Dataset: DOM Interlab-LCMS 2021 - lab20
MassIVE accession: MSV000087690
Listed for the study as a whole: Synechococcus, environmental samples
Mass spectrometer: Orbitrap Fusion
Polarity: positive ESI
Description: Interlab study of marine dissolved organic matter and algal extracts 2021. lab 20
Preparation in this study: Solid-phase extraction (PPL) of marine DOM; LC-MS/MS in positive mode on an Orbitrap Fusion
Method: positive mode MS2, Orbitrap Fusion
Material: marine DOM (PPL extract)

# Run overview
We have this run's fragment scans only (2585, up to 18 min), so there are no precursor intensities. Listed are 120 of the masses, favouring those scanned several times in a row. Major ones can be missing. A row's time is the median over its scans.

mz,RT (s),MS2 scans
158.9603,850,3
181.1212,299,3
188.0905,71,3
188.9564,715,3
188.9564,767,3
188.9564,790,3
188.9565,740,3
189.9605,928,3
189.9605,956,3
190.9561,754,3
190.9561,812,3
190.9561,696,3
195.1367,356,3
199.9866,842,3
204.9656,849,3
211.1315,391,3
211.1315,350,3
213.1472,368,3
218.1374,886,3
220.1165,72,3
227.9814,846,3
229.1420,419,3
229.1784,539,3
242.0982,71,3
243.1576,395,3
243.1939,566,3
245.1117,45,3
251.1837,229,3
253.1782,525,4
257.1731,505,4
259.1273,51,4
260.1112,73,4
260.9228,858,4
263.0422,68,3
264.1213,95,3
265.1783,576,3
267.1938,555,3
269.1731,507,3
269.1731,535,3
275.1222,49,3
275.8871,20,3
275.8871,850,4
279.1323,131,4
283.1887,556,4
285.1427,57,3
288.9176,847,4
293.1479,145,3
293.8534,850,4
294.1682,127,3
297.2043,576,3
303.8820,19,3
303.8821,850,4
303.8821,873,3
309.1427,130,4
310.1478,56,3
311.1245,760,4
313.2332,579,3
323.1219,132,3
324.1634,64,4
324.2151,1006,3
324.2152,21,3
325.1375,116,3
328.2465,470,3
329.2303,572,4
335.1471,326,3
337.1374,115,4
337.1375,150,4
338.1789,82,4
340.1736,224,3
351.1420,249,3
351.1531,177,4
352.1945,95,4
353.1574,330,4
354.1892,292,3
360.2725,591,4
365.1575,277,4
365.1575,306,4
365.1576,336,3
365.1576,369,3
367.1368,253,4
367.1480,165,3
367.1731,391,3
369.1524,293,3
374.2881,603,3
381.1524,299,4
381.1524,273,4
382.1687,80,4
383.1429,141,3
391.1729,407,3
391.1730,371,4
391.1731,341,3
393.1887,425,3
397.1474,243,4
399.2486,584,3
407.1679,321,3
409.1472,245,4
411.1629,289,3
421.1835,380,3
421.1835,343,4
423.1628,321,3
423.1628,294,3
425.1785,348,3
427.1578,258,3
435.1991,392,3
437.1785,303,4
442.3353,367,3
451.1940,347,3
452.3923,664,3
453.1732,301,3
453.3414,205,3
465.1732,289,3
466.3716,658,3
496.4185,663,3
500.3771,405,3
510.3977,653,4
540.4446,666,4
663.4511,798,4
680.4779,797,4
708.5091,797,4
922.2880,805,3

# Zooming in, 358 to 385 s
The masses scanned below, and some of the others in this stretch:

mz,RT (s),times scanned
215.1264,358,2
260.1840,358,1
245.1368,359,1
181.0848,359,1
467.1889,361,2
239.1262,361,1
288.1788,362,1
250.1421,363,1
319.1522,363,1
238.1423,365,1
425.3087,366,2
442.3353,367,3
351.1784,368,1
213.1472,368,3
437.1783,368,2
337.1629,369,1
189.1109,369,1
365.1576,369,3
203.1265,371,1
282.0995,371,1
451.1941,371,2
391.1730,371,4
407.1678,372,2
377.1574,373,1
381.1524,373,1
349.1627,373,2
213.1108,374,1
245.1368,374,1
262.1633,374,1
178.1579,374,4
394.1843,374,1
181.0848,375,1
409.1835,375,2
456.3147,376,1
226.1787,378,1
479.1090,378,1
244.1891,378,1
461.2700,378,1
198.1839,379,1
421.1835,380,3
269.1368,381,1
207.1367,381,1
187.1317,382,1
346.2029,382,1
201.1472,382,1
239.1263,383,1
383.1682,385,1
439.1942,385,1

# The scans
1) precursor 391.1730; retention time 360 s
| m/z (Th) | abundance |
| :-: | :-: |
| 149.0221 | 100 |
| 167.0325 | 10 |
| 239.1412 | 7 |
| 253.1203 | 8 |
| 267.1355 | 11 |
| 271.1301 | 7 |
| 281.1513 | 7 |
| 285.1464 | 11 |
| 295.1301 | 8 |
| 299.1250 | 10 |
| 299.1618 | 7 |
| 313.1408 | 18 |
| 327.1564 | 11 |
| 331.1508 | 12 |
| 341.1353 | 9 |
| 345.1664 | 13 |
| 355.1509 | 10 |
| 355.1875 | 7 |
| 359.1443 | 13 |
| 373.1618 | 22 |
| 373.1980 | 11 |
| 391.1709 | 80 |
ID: Ion formula C21H27O7+; adduct and structure open.
Assigned peaks:
149.0221: C8H5O3+
167.0325: C8H7O4+
239.1412: C17H19O+
253.1203: C17H17O2+
267.1355: C18H19O2+
271.1301: C17H19O3+
281.1513: C19H21O2+
285.1464: C18H21O3+
295.1301: C19H19O3+
299.1250: C18H19O4+ (C3H8O3 lost)
299.1618: C19H23O3+ (C2H4O4 lost)
313.1408: C19H21O4+ (C2H6O3 lost)
327.1564: C20H23O4+ (CH2O2 + H2O lost)
331.1508: C19H23O5+ (C2H4O2 lost)
341.1353: C20H21O5+
345.1664: C20H25O5+ (CH2O2 lost)
355.1509: C21H23O5+ (2 H2O lost)
373.1618: C21H25O6+ (H2O lost)
391.1709: C21H27O7+ precursor

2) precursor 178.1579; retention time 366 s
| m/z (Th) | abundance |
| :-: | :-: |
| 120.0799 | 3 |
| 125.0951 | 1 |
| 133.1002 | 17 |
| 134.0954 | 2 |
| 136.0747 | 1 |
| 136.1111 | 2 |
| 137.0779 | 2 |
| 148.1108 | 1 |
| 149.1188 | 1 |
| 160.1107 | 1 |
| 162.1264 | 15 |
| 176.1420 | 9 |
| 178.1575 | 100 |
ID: Likely formula C12H19N ([M+H]+, ion C12H20N+).
Assigned peaks:
120.0799: C8H10N+ (C4H10 lost)
133.1002: C10H13+ (C2H7N lost)
134.0954: C9H12N+ (C3H8 lost)
136.1111: C9H14N+ (C3H6 lost)
148.1108: C10H14N+ (C2H6 lost)
162.1264: C11H16N+ (CH4 lost)
178.1575: C12H20N+ precursor
Candidates for C12H19N [M+H]+, with the chance of each:
2,6-Diisopropylaniline, CC(C)c1cccc(C(C)C)c1N: 31%
other: 69%

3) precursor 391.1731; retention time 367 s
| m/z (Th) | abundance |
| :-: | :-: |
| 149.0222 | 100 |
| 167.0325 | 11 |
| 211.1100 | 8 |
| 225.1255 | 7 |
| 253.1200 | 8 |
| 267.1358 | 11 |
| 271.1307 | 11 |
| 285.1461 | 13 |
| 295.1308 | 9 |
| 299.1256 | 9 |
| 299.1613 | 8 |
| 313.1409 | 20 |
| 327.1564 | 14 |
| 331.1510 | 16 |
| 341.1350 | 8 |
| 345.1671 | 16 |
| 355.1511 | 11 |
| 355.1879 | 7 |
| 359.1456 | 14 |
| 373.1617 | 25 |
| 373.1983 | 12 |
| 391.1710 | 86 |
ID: Ion formula C21H27O7+; adduct and structure open.
Assigned peaks:
149.0222: C8H5O3+
167.0325: C8H7O4+
211.1100: C15H15O+
225.1255: C16H17O+
253.1200: C17H17O2+
267.1358: C18H19O2+
271.1307: C17H19O3+
285.1461: C18H21O3+
295.1308: C19H19O3+
299.1256: C18H19O4+ (C3H8O3 lost)
299.1613: C19H23O3+ (C2H4O4 lost)
313.1409: C19H21O4+ (C2H6O3 lost)
327.1564: C20H23O4+ (CH2O2 + H2O lost)
331.1510: C19H23O5+ (C2H4O2 lost)
341.1350: C20H21O5+
345.1671: C20H25O5+ (CH2O2 lost)
355.1511: C21H23O5+ (2 H2O lost)
359.1456: C20H23O6+ (CH4O lost)
373.1617: C21H25O6+ (H2O lost)
391.1710: C21H27O7+ precursor

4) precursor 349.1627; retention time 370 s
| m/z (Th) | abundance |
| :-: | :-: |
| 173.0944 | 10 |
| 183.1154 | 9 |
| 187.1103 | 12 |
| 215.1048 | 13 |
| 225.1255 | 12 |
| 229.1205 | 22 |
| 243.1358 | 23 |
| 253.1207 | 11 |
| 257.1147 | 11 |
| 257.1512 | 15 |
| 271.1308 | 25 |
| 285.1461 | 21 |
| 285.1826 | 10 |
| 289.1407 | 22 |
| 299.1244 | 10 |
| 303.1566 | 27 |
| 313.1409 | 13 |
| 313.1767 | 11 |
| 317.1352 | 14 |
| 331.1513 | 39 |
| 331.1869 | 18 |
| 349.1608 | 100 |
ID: Ion formula C19H25O6+; adduct and structure open.
Assigned peaks:
173.0944: C12H13O+
183.1154: C14H15+
187.1103: C13H15O+
215.1048: C14H15O2+
225.1255: C16H17O+
229.1205: C15H17O2+
243.1358: C16H19O2+
253.1207: C17H17O2+
257.1147: C16H17O3+ (C3H8O3 lost)
257.1512: C17H21O2+ (C2H4O4 lost)
271.1308: C17H19O3+ (C2H6O3 lost)
285.1461: C18H21O3+ (CH2O2 + H2O lost)
289.1407: C17H21O4+ (C2H4O2 lost)
303.1566: C18H23O4+ (CH2O2 lost)
313.1409: C19H21O4+ (2 H2O lost)
317.1352: C18H21O5+ (CH4O lost)
331.1513: C19H23O5+ (H2O lost)
349.1608: C19H25O6+ precursor

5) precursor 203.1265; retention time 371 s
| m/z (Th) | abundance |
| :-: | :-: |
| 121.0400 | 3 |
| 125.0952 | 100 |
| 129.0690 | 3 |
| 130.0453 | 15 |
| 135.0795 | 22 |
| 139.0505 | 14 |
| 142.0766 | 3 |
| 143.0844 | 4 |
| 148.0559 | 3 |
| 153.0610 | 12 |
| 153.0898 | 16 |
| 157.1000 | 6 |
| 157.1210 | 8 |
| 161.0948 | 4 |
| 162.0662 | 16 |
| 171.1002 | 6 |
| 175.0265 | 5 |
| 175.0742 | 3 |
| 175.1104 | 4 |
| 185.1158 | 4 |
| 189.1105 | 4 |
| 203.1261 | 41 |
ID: [M+H]+ of C10H18O4; a weak lead is COC(=O)CCCCCCCC(=O)O or something close to it.
Assigned peaks:
125.0952: C8H13O+ (C2H6O3 lost)
135.0795: C9H11O+
153.0898: C9H13O2+
157.1210: C9H17O2+ (CH2O2 lost)
171.1002: C9H15O3+ (CH4O lost)
185.1158: C10H17O3+ (H2O lost)
189.1105: C9H17O4+ (CH2 lost)
203.1261: C10H19O4+ precursor
Candidates for C10H18O4 [M+H]+, with the chance of each:
COC(=O)CCCCCCCC(=O)O: 21%
Sebacic acid, O=C(O)CCCCCCCCC(=O)O: 9%
other: 70%

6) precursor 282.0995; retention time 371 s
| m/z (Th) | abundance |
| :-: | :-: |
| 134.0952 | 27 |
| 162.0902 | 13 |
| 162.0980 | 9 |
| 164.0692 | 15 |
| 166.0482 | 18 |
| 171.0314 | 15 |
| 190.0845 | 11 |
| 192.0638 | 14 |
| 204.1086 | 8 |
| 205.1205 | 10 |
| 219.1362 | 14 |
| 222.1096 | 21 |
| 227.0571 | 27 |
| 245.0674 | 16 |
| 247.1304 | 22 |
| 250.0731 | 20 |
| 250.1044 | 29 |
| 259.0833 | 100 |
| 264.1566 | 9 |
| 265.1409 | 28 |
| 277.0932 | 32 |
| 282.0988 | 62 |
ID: Probably not a sample metabolite as such: calcium adduct ion, CaC9H23N2O3Cl+.

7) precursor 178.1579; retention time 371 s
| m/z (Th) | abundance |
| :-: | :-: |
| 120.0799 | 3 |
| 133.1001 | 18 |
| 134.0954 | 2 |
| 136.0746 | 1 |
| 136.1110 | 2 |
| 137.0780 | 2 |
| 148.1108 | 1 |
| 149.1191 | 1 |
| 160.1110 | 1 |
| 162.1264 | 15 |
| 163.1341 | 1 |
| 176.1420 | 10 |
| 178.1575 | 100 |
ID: Likely formula C12H19N ([M+H]+, ion C12H20N+). Likely class: Benzene and substituted derivatives.
Assigned peaks:
120.0799: C8H10N+ (C4H10 lost)
133.1001: C10H13+ (C2H7N lost)
134.0954: C9H12N+ (C3H8 lost)
136.1110: C9H14N+ (C3H6 lost)
148.1108: C10H14N+ (C2H6 lost)
162.1264: C11H16N+ (CH4 lost)
178.1575: C12H20N+ precursor
Candidates for C12H19N [M+H]+, with the chance of each:
2,6-Diisopropylaniline, CC(C)c1cccc(C(C)C)c1N: 31%
other: 69%

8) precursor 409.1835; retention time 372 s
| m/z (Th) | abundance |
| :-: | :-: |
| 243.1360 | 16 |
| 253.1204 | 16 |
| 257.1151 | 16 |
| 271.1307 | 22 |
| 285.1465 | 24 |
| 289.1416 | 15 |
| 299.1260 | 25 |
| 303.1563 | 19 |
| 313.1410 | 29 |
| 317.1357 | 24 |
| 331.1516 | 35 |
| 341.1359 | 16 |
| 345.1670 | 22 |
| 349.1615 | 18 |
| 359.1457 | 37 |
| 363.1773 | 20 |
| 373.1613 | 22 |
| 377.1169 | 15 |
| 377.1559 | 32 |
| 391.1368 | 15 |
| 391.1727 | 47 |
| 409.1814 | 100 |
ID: Likely formula C21H28O8 ([M+H]+, ion C21H29O8+).
Assigned peaks:
243.1360: C16H19O2+
257.1151: C16H17O3+
271.1307: C17H19O3+
285.1465: C18H21O3+
289.1416: C17H21O4+
299.1260: C18H19O4+
303.1563: C18H23O4+
313.1410: C19H21O4+
317.1357: C18H21O5+ (C3H8O3 lost)
331.1516: C19H23O5+ (C2H6O3 lost)
341.1359: C20H21O5+
345.1670: C20H25O5+ (CH2O2 + H2O lost)
349.1615: C19H25O6+ (C2H4O2 lost)
359.1457: C20H23O6+
363.1773: C20H27O6+ (CH2O2 lost)
373.1613: C21H25O6+ (2 H2O lost)
377.1559: C20H25O7+ (CH4O lost)
391.1727: C21H27O7+ (H2O lost)
409.1814: C21H29O8+ precursor

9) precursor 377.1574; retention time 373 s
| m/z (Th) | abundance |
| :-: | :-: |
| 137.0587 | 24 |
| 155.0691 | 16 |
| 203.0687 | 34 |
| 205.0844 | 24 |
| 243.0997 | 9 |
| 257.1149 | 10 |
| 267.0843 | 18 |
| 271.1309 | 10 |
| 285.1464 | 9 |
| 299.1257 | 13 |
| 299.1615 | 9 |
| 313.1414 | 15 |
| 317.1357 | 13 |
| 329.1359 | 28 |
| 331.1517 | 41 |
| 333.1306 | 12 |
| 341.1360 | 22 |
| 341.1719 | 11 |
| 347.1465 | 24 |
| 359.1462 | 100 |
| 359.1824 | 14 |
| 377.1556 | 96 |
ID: Ion formula C20H25O7+; adduct and structure open.
Assigned peaks:
137.0587: C8H9O2+
155.0691: C8H11O3+
203.0687: C12H11O3+
205.0844: C12H13O3+
243.0997: C15H15O3+
257.1149: C16H17O3+
267.0843: C13H15O6+
271.1309: C17H19O3+
285.1464: C18H21O3+ (C2H4O4 lost)
299.1257: C18H19O4+ (C2H6O3 lost)
299.1615: C19H23O3+ (CH2O4 lost)
313.1414: C19H21O4+ (CH2O2 + H2O lost)
317.1357: C18H21O5+ (C2H4O2 lost)
329.1359: C19H21O5+ (CH4O2 lost)
331.1517: C19H23O5+ (CH2O2 lost)
333.1306: C18H21O6+ (C2H4O lost)
341.1360: C20H21O5+ (2 H2O lost)
347.1465: C19H23O6+ (CH2O lost)
359.1462: C20H23O6+ (H2O lost)
377.1556: C20H25O7+ precursor

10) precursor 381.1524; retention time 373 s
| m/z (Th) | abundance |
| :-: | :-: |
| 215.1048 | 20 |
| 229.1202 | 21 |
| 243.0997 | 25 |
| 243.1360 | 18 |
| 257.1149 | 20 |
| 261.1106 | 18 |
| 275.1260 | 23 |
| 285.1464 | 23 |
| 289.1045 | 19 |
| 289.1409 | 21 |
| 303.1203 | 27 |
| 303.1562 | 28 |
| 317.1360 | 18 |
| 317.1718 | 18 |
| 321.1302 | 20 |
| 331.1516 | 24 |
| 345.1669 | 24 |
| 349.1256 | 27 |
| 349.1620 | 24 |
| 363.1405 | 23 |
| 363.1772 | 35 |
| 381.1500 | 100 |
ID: Likely formula C19H24O8 ([M+H]+, ion C19H25O8+).
Assigned peaks:
215.1048: C14H15O2+
229.1202: C15H17O2+
243.0997: C15H15O3+
243.1360: C16H19O2+
257.1149: C16H17O3+
261.1106: C15H17O4+
275.1260: C16H19O4+
285.1464: C18H21O3+ (CH4O5 lost)
289.1045: C16H17O5+ (C3H8O3 lost)
289.1409: C17H21O4+ (C2H4O4 lost)
303.1203: C17H19O5+ (C2H6O3 lost)
303.1562: C18H23O4+ (CH2O4 lost)
317.1360: C18H21O5+ (CH2O2 + H2O lost)
321.1302: C17H21O6+ (C2H4O2 lost)
349.1256: C18H21O7+ (CH4O lost)
363.1405: C19H23O7+ (H2O lost)
381.1500: C19H25O8+ precursor

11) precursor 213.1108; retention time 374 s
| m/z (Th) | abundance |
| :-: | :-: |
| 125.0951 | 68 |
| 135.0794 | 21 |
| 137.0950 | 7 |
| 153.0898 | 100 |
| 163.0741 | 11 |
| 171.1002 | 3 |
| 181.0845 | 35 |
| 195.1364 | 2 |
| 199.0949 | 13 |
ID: Ion formula C11H17O4+; adduct and structure open. Possibly formed in the source.
Assigned peaks:
125.0951: C8H13O+ (C3H4O3 lost)
135.0794: C9H11O+ (C2H6O3 lost)
137.0950: C9H13O+ (C2H4O3 lost)
153.0898: C9H13O2+ (C2H4O2 lost)
163.0741: C10H11O2+
181.0845: C10H13O3+ (CH4O lost)
199.0949: C10H15O4+ (CH2 lost)

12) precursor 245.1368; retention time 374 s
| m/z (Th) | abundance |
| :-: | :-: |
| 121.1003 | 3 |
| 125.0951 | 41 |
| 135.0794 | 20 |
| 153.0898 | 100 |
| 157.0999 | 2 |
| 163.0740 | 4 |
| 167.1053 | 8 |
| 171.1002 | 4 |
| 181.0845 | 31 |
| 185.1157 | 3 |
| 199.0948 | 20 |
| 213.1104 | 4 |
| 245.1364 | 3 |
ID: [M+H]+ of C12H20O5; a weak lead is dimethyl 4-oxodecanedioate, COC(=O)CCCCCC(=O)CCC(=O)OC or something close to it.
Assigned peaks:
125.0951: C8H13O+
135.0794: C9H11O+
153.0898: C9H13O2+ (C3H8O3 lost)
163.0740: C10H11O2+
167.1053: C10H15O2+ (C2H6O3 lost)
171.1002: C9H15O3+ (C3H6O2 lost)
181.0845: C10H13O3+
199.0948: C10H15O4+ (C2H6O lost)
213.1104: C11H17O4+ (CH4O lost)
245.1364: C12H21O5+ precursor
Candidates for C12H20O5 [M+H]+, with the chance of each:
dimethyl 4-oxodecanedioate, COC(=O)CCCCCC(=O)CCC(=O)OC: 38%
dimethyl 5-oxodecanedioate, COC(=O)CCCCC(=O)CCCC(=O)OC: 4%
dimethyl 2-(3-oxobutyl)hexanedioate, COC(=O)CCCC(CCC(C)=O)C(=O)OC: 3%
other: 55%

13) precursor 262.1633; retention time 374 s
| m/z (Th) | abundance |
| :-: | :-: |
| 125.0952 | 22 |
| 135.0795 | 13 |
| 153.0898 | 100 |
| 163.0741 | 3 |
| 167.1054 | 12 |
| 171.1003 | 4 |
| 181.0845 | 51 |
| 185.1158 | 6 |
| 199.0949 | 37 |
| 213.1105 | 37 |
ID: Appears at about the same time as scan 12, and the two masses fit one molecule, C12H20O5, as [M+H]+ there and [M+NH4]+ here. The ion is then C12H24NO5+.
Assigned peaks:
125.0952: C8H13O+
135.0795: C9H11O+
153.0898: C9H13O2+
167.1054: C10H15O2+
181.0845: C10H13O3+
185.1158: C10H17O3+ (C2H7NO2 lost)
199.0949: C10H15O4+
213.1105: C11H17O4+

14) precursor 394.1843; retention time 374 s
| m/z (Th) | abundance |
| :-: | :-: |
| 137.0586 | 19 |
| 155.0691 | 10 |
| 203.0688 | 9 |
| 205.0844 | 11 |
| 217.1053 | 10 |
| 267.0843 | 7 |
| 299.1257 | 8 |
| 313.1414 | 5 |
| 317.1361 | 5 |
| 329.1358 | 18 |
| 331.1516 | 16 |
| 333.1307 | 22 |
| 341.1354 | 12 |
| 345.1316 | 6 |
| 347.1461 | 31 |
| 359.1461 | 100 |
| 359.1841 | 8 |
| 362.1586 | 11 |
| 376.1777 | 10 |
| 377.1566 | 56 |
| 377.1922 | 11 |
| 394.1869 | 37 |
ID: Likely formula C20H24O7 ([M+NH4]+, ion C20H28NO7+).
Assigned peaks:
137.0586: C8H9O2+
155.0691: C8H11O3+
203.0688: C12H11O3+
205.0844: C12H13O3+
217.1053: C10H17O5+
267.0843: C13H15O6+
299.1257: C18H19O4+
313.1414: C19H21O4+
317.1361: C18H21O5+ (C2H7NO2 lost)
329.1358: C19H21O5+
331.1516: C19H23O5+ (CH5NO2 lost)
333.1307: C18H21O6+ (C2H7NO lost)
341.1354: C20H21O5+ (2 H2O + NH3 lost)
345.1316: C19H21O6+
347.1461: C19H23O6+ (CH5NO lost)
359.1461: C20H23O6+ (H2O + NH3 lost)
377.1566: C20H25O7+ (NH3 lost)
394.1869: C20H28NO7+ precursor

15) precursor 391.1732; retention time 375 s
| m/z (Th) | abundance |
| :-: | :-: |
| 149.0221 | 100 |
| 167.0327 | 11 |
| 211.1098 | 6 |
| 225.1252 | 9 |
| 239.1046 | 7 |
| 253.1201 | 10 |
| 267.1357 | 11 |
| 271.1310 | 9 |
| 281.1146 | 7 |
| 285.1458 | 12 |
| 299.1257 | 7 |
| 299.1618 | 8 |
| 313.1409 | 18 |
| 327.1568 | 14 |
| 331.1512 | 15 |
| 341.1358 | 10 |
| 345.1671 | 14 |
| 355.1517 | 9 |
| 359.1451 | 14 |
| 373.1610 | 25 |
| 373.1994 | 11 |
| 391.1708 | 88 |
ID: Ion formula C21H27O7+; adduct and structure open.
Assigned peaks:
149.0221: C8H5O3+
167.0327: C8H7O4+
211.1098: C15H15O+
225.1252: C16H17O+
239.1046: C16H15O2+
253.1201: C17H17O2+
267.1357: C18H19O2+
271.1310: C17H19O3+
281.1146: C18H17O3+
285.1458: C18H21O3+
299.1257: C18H19O4+ (C3H8O3 lost)
299.1618: C19H23O3+ (C2H4O4 lost)
313.1409: C19H21O4+ (C2H6O3 lost)
327.1568: C20H23O4+ (CH2O2 + H2O lost)
331.1512: C19H23O5+ (C2H4O2 lost)
341.1358: C20H21O5+
345.1671: C20H25O5+ (CH2O2 lost)
355.1517: C21H23O5+ (2 H2O lost)
359.1451: C20H23O6+ (CH4O lost)
373.1610: C21H25O6+ (H2O lost)
391.1708: C21H27O7+ precursor

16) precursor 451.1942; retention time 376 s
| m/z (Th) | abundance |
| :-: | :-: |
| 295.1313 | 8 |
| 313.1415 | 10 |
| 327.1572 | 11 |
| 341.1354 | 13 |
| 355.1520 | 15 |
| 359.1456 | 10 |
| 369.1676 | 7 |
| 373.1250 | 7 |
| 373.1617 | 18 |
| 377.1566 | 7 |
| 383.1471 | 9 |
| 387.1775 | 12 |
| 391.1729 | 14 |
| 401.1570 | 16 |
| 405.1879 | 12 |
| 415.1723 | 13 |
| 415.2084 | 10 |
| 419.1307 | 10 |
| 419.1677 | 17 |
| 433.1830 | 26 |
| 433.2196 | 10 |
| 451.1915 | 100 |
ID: Likely formula C23H30O9 ([M+H]+, ion C23H31O9+).
Assigned peaks:
313.1415: C19H21O4+
327.1572: C20H23O4+
341.1354: C20H21O5+
355.1520: C21H23O5+
359.1456: C20H23O6+ (C3H8O3 lost)
369.1676: C22H25O5+
373.1250: C20H21O7+
373.1617: C21H25O6+ (C2H6O3 lost)
377.1566: C20H25O7+ (C3H6O2 lost)
387.1775: C22H27O6+ (CH2O2 + H2O lost)
391.1729: C21H27O7+ (C2H4O2 lost)
401.1570: C22H25O7+
405.1879: C22H29O7+ (CH2O2 lost)
415.1723: C23H27O7+ (2 H2O lost)
419.1677: C22H27O8+ (CH4O lost)
433.1830: C23H29O8+ (H2O lost)
451.1915: C23H31O9+ precursor

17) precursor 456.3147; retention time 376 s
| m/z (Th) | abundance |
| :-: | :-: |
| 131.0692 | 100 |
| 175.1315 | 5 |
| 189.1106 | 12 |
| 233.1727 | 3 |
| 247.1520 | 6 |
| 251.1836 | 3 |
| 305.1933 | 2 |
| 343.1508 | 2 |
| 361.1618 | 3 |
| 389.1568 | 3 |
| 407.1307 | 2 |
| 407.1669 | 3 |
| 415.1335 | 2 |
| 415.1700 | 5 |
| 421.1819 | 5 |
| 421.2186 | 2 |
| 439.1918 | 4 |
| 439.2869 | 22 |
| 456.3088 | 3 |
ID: Likely formula C21H42O9 ([M+NH4]+, ion C21H46NO9+).
Assigned peaks:
131.0692: C6H11O3+
175.1315: C9H19O3+
189.1106: C9H17O4+
247.1520: C12H23O5+
439.2869: C21H43O9+ (NH3 lost)
456.3088: C21H46NO9+ precursor

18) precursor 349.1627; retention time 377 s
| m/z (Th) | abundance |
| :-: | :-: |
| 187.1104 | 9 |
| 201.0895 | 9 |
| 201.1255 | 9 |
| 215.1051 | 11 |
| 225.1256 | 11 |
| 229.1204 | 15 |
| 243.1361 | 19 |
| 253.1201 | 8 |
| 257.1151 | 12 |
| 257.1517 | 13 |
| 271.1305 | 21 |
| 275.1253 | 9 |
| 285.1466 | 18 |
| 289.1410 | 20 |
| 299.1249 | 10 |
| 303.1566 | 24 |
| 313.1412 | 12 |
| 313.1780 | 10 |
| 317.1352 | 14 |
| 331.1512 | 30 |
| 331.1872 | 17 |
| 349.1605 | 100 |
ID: Ion formula C19H25O6+; adduct and structure open.
Assigned peaks:
187.1104: C13H15O+
201.0895: C13H13O2+
201.1255: C14H17O+
215.1051: C14H15O2+
225.1256: C16H17O+
229.1204: C15H17O2+
243.1361: C16H19O2+
253.1201: C17H17O2+
257.1151: C16H17O3+ (C3H8O3 lost)
257.1517: C17H21O2+ (C2H4O4 lost)
271.1305: C17H19O3+ (C2H6O3 lost)
275.1253: C16H19O4+ (C3H6O2 lost)
285.1466: C18H21O3+ (CH2O2 + H2O lost)
289.1410: C17H21O4+ (C2H4O2 lost)
299.1249: C18H19O4+
303.1566: C18H23O4+ (CH2O2 lost)
313.1412: C19H21O4+ (2 H2O lost)
317.1352: C18H21O5+ (CH4O lost)
331.1512: C19H23O5+ (H2O lost)
349.1605: C19H25O6+ precursor

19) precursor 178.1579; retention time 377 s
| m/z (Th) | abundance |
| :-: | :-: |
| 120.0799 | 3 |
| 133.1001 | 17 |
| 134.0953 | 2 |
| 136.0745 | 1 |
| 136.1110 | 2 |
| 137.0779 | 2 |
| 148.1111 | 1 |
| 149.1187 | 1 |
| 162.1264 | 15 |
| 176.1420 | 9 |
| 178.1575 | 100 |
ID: Likely formula C12H19N ([M+H]+, ion C12H20N+).
Assigned peaks:
120.0799: C8H10N+ (C4H10 lost)
133.1001: C10H13+ (C2H7N lost)
134.0953: C9H12N+ (C3H8 lost)
136.1110: C9H14N+ (C3H6 lost)
148.1111: C10H14N+ (C2H6 lost)
162.1264: C11H16N+ (CH4 lost)
178.1575: C12H20N+ precursor
Candidates for C12H19N [M+H]+, with the chance of each:
2,6-Diisopropylaniline, CC(C)c1cccc(C(C)C)c1N: 31%
other: 69%

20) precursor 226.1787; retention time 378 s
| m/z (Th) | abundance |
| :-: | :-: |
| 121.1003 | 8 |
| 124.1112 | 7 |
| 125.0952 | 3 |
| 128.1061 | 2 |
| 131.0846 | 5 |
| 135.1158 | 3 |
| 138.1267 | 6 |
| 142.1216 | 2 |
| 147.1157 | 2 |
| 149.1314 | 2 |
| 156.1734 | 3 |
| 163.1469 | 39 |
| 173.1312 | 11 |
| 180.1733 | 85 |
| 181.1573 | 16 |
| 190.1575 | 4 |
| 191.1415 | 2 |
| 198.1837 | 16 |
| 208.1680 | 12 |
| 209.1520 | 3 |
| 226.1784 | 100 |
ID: Ion formula C13H24NO2+; adduct and structure open.
Assigned peaks:
121.1003: C9H13+
124.1112: C8H14N+
131.0846: C10H11+
138.1267: C9H16N+ (C4H8O2 lost)
163.1469: C12H19+ (CH5NO2 lost)
173.1312: C13H17+ (2 H2O + NH3 lost)
180.1733: C12H22N+ (CH2O2 lost)
181.1573: C12H21O+ (CH3NO lost)
190.1575: C13H20N+ (2 H2O lost)
198.1837: C12H24NO+ (CO lost)
208.1680: C13H22NO+ (H2O lost)
226.1784: C13H24NO2+ precursor

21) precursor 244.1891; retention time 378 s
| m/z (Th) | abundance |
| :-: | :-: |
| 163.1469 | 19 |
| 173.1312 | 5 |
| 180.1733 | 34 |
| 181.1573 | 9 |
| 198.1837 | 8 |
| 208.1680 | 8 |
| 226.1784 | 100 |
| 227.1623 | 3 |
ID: Likely formula C13H25NO3 ([M+H]+, ion C13H26NO3+). Likely class: Fatty Acyls.
Assigned peaks:
163.1469: C12H19+
173.1312: C13H17+
180.1733: C12H22N+ (CH2O2 + H2O lost)
181.1573: C12H21O+ (CH5NO2 lost)
198.1837: C12H24NO+ (CH2O2 lost)
208.1680: C13H22NO+ (2 H2O lost)
226.1784: C13H24NO2+ (H2O lost)
Candidates for C13H25NO3 [M+H]+, with the chance of each:
13-amino-13-oxotridecanoic acid, NC(=O)CCCCCCCCCCCC(=O)O (in silico): 21%
other: 79%

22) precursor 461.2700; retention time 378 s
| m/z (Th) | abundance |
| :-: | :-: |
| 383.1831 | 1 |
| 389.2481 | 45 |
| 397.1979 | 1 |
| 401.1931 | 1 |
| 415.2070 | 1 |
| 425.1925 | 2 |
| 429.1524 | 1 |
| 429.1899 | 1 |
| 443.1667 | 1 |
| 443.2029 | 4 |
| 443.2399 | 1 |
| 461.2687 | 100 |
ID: Elutes with scan 17, and together they fit one molecule, C21H42O9, as [M+NH4]+ there and [M+Na]+ here. So this ion is probably C21H42NaO9+.
Assigned peaks:
389.2481: C18H38NaO7+ (C3H4O2 lost)
461.2687: C21H42NaO9+ precursor

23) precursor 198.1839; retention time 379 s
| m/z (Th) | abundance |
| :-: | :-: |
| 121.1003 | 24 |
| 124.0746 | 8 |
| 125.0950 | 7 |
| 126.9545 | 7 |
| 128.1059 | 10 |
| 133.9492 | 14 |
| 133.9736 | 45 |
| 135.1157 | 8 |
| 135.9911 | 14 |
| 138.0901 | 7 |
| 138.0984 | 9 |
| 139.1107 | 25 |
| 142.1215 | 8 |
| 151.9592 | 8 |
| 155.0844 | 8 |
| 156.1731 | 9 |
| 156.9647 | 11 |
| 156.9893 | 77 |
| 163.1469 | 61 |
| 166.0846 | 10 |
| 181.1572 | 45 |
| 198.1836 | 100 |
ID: Best ion formula, uncertain: C12H24NO+. Possibly formed in the source.

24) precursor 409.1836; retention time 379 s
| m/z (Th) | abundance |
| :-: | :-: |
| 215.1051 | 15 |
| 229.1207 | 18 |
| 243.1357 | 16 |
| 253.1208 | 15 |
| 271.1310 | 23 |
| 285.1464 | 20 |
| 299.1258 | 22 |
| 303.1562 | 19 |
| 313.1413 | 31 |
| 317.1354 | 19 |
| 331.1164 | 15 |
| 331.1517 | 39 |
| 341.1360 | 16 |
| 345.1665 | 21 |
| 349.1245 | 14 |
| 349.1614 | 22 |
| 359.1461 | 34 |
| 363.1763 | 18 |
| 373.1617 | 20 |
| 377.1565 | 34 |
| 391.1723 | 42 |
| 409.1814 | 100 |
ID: Likely formula C21H28O8 ([M+H]+, ion C21H29O8+).
Assigned peaks:
215.1051: C14H15O2+
229.1207: C15H17O2+
243.1357: C16H19O2+
271.1310: C17H19O3+
285.1464: C18H21O3+
299.1258: C18H19O4+
303.1562: C18H23O4+
313.1413: C19H21O4+
317.1354: C18H21O5+ (C3H8O3 lost)
331.1517: C19H23O5+ (C2H6O3 lost)
341.1360: C20H21O5+
345.1665: C20H25O5+ (CH2O2 + H2O lost)
349.1245: C18H21O7+ (C3H8O lost)
349.1614: C19H25O6+ (C2H4O2 lost)
359.1461: C20H23O6+
363.1763: C20H27O6+ (CH2O2 lost)
373.1617: C21H25O6+ (2 H2O lost)
377.1565: C20H25O7+ (CH4O lost)
391.1723: C21H27O7+ (H2O lost)
409.1814: C21H29O8+ precursor

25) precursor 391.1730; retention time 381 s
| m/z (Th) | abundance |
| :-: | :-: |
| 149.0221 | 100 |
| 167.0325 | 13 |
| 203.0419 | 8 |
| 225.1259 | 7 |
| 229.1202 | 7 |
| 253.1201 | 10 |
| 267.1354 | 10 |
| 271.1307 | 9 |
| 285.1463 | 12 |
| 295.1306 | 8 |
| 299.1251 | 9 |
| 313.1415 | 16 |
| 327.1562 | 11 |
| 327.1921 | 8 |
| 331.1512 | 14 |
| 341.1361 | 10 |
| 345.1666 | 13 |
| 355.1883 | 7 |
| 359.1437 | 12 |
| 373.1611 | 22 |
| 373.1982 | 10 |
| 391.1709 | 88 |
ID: Ion formula C21H27O7+; adduct and structure open.
Assigned peaks:
149.0221: C8H5O3+
167.0325: C8H7O4+
225.1259: C16H17O+
229.1202: C15H17O2+
253.1201: C17H17O2+
267.1354: C18H19O2+
271.1307: C17H19O3+
285.1463: C18H21O3+
295.1306: C19H19O3+
299.1251: C18H19O4+ (C3H8O3 lost)
313.1415: C19H21O4+ (C2H6O3 lost)
327.1562: C20H23O4+ (CH2O2 + H2O lost)
331.1512: C19H23O5+ (C2H4O2 lost)
341.1361: C20H21O5+
345.1666: C20H25O5+ (CH2O2 lost)
373.1611: C21H25O6+ (H2O lost)
391.1709: C21H27O7+ precursor

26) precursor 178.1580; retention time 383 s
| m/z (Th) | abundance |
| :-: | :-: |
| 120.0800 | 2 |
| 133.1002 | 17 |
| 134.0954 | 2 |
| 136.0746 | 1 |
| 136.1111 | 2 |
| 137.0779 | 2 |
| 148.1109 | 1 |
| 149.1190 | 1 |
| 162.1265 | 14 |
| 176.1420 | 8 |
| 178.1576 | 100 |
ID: Likely formula C12H19N ([M+H]+, ion C12H20N+). Likely class: Benzene and substituted derivatives.
Assigned peaks:
120.0800: C8H10N+ (C4H10 lost)
133.1002: C10H13+ (C2H7N lost)
134.0954: C9H12N+ (C3H8 lost)
136.1111: C9H14N+ (C3H6 lost)
148.1109: C10H14N+ (C2H6 lost)
162.1265: C11H16N+ (CH4 lost)
178.1576: C12H20N+ precursor
Candidates for C12H19N [M+H]+, with the chance of each:
2,6-Diisopropylaniline, CC(C)c1cccc(C(C)C)c1N: 31%
other: 69%

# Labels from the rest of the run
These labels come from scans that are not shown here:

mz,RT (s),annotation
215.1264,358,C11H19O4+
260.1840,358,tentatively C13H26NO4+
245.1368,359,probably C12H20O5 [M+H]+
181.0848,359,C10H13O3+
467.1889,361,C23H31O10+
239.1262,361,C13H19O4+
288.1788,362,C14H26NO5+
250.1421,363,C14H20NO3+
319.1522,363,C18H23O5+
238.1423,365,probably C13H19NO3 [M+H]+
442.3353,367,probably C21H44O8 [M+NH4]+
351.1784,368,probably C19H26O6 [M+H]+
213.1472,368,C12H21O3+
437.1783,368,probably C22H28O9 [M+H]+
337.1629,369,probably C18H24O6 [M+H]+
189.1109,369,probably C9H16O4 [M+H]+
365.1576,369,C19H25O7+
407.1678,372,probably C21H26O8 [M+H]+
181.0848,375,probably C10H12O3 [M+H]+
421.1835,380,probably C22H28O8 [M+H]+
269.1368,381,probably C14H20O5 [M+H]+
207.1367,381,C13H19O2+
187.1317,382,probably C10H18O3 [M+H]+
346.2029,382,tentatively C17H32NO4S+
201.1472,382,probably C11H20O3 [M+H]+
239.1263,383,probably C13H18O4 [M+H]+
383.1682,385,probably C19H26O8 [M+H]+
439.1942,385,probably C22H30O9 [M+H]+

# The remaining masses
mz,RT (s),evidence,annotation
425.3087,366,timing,probably [M+H]+ of the molecule that gives 442.3353 (C21H44O8)
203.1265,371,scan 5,"tentatively COC(=O)CCCCCCCC(=O)O or an isomer, C10H18O4 [M+H]+"
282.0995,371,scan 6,probably a calcium adduct ion
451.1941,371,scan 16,probably C23H30O9 [M+H]+
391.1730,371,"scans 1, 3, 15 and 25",C21H27O7+
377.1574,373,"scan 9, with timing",probably [M+H]+ of the molecule that gives 394.1843 (C20H24O7)
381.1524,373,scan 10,probably C19H24O8 [M+H]+
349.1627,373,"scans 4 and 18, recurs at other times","C19H25O6+ (perhaps background, or a peak's tail)"
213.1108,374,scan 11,C11H17O4+
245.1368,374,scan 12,"tentatively dimethyl 4-oxodecanedioate or an isomer, C12H20O5 [M+H]+"
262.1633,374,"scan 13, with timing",probably [M+NH4]+ of the molecule that gives 245.1368 (tentatively dimethyl 4-oxodecanedioate or an isomer)
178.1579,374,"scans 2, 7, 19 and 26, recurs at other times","probably C12H19N [M+H]+ (perhaps background, or a peak's tail)"
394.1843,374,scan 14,probably C20H24O7 [M+NH4]+
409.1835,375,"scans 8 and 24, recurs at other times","probably C21H28O8 [M+H]+ (perhaps background, or a peak's tail)"
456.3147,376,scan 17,probably C21H42O9 [M+NH4]+
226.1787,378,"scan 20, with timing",probably [M+H-H2O]+ of the molecule that gives 244.1891 (C13H25NO3)
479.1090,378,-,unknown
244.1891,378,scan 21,probably C13H25NO3 [M+H]+
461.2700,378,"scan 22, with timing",probably [M+Na]+ of the molecule that gives 456.3147 (C21H42O9)
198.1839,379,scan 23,tentatively C12H24NO+

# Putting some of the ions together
- At 367 s, 2 masses probably come from one molecule, C21H44O8: 442.3353 [M+NH4]+ and 425.3087 [M+H]+.
- At 374 s, 2 masses probably come from one molecule, tentatively dimethyl 4-oxodecanedioate or an isomer (C12H20O5): 245.1368 [M+H]+ and 262.1633 [M+NH4]+.
- At 374 s, 2 masses probably come from one molecule, C20H24O7: 394.1843 [M+NH4]+ and 377.1574 [M+H]+.
- At 376 s, 2 masses probably come from one molecule, C21H42O9: 456.3147 [M+NH4]+ and 461.2700 [M+Na]+.
- At 378 s, 2 masses probably come from one molecule, C13H25NO3: 244.1891 [M+H]+ and 226.1787 [M+H-H2O]+.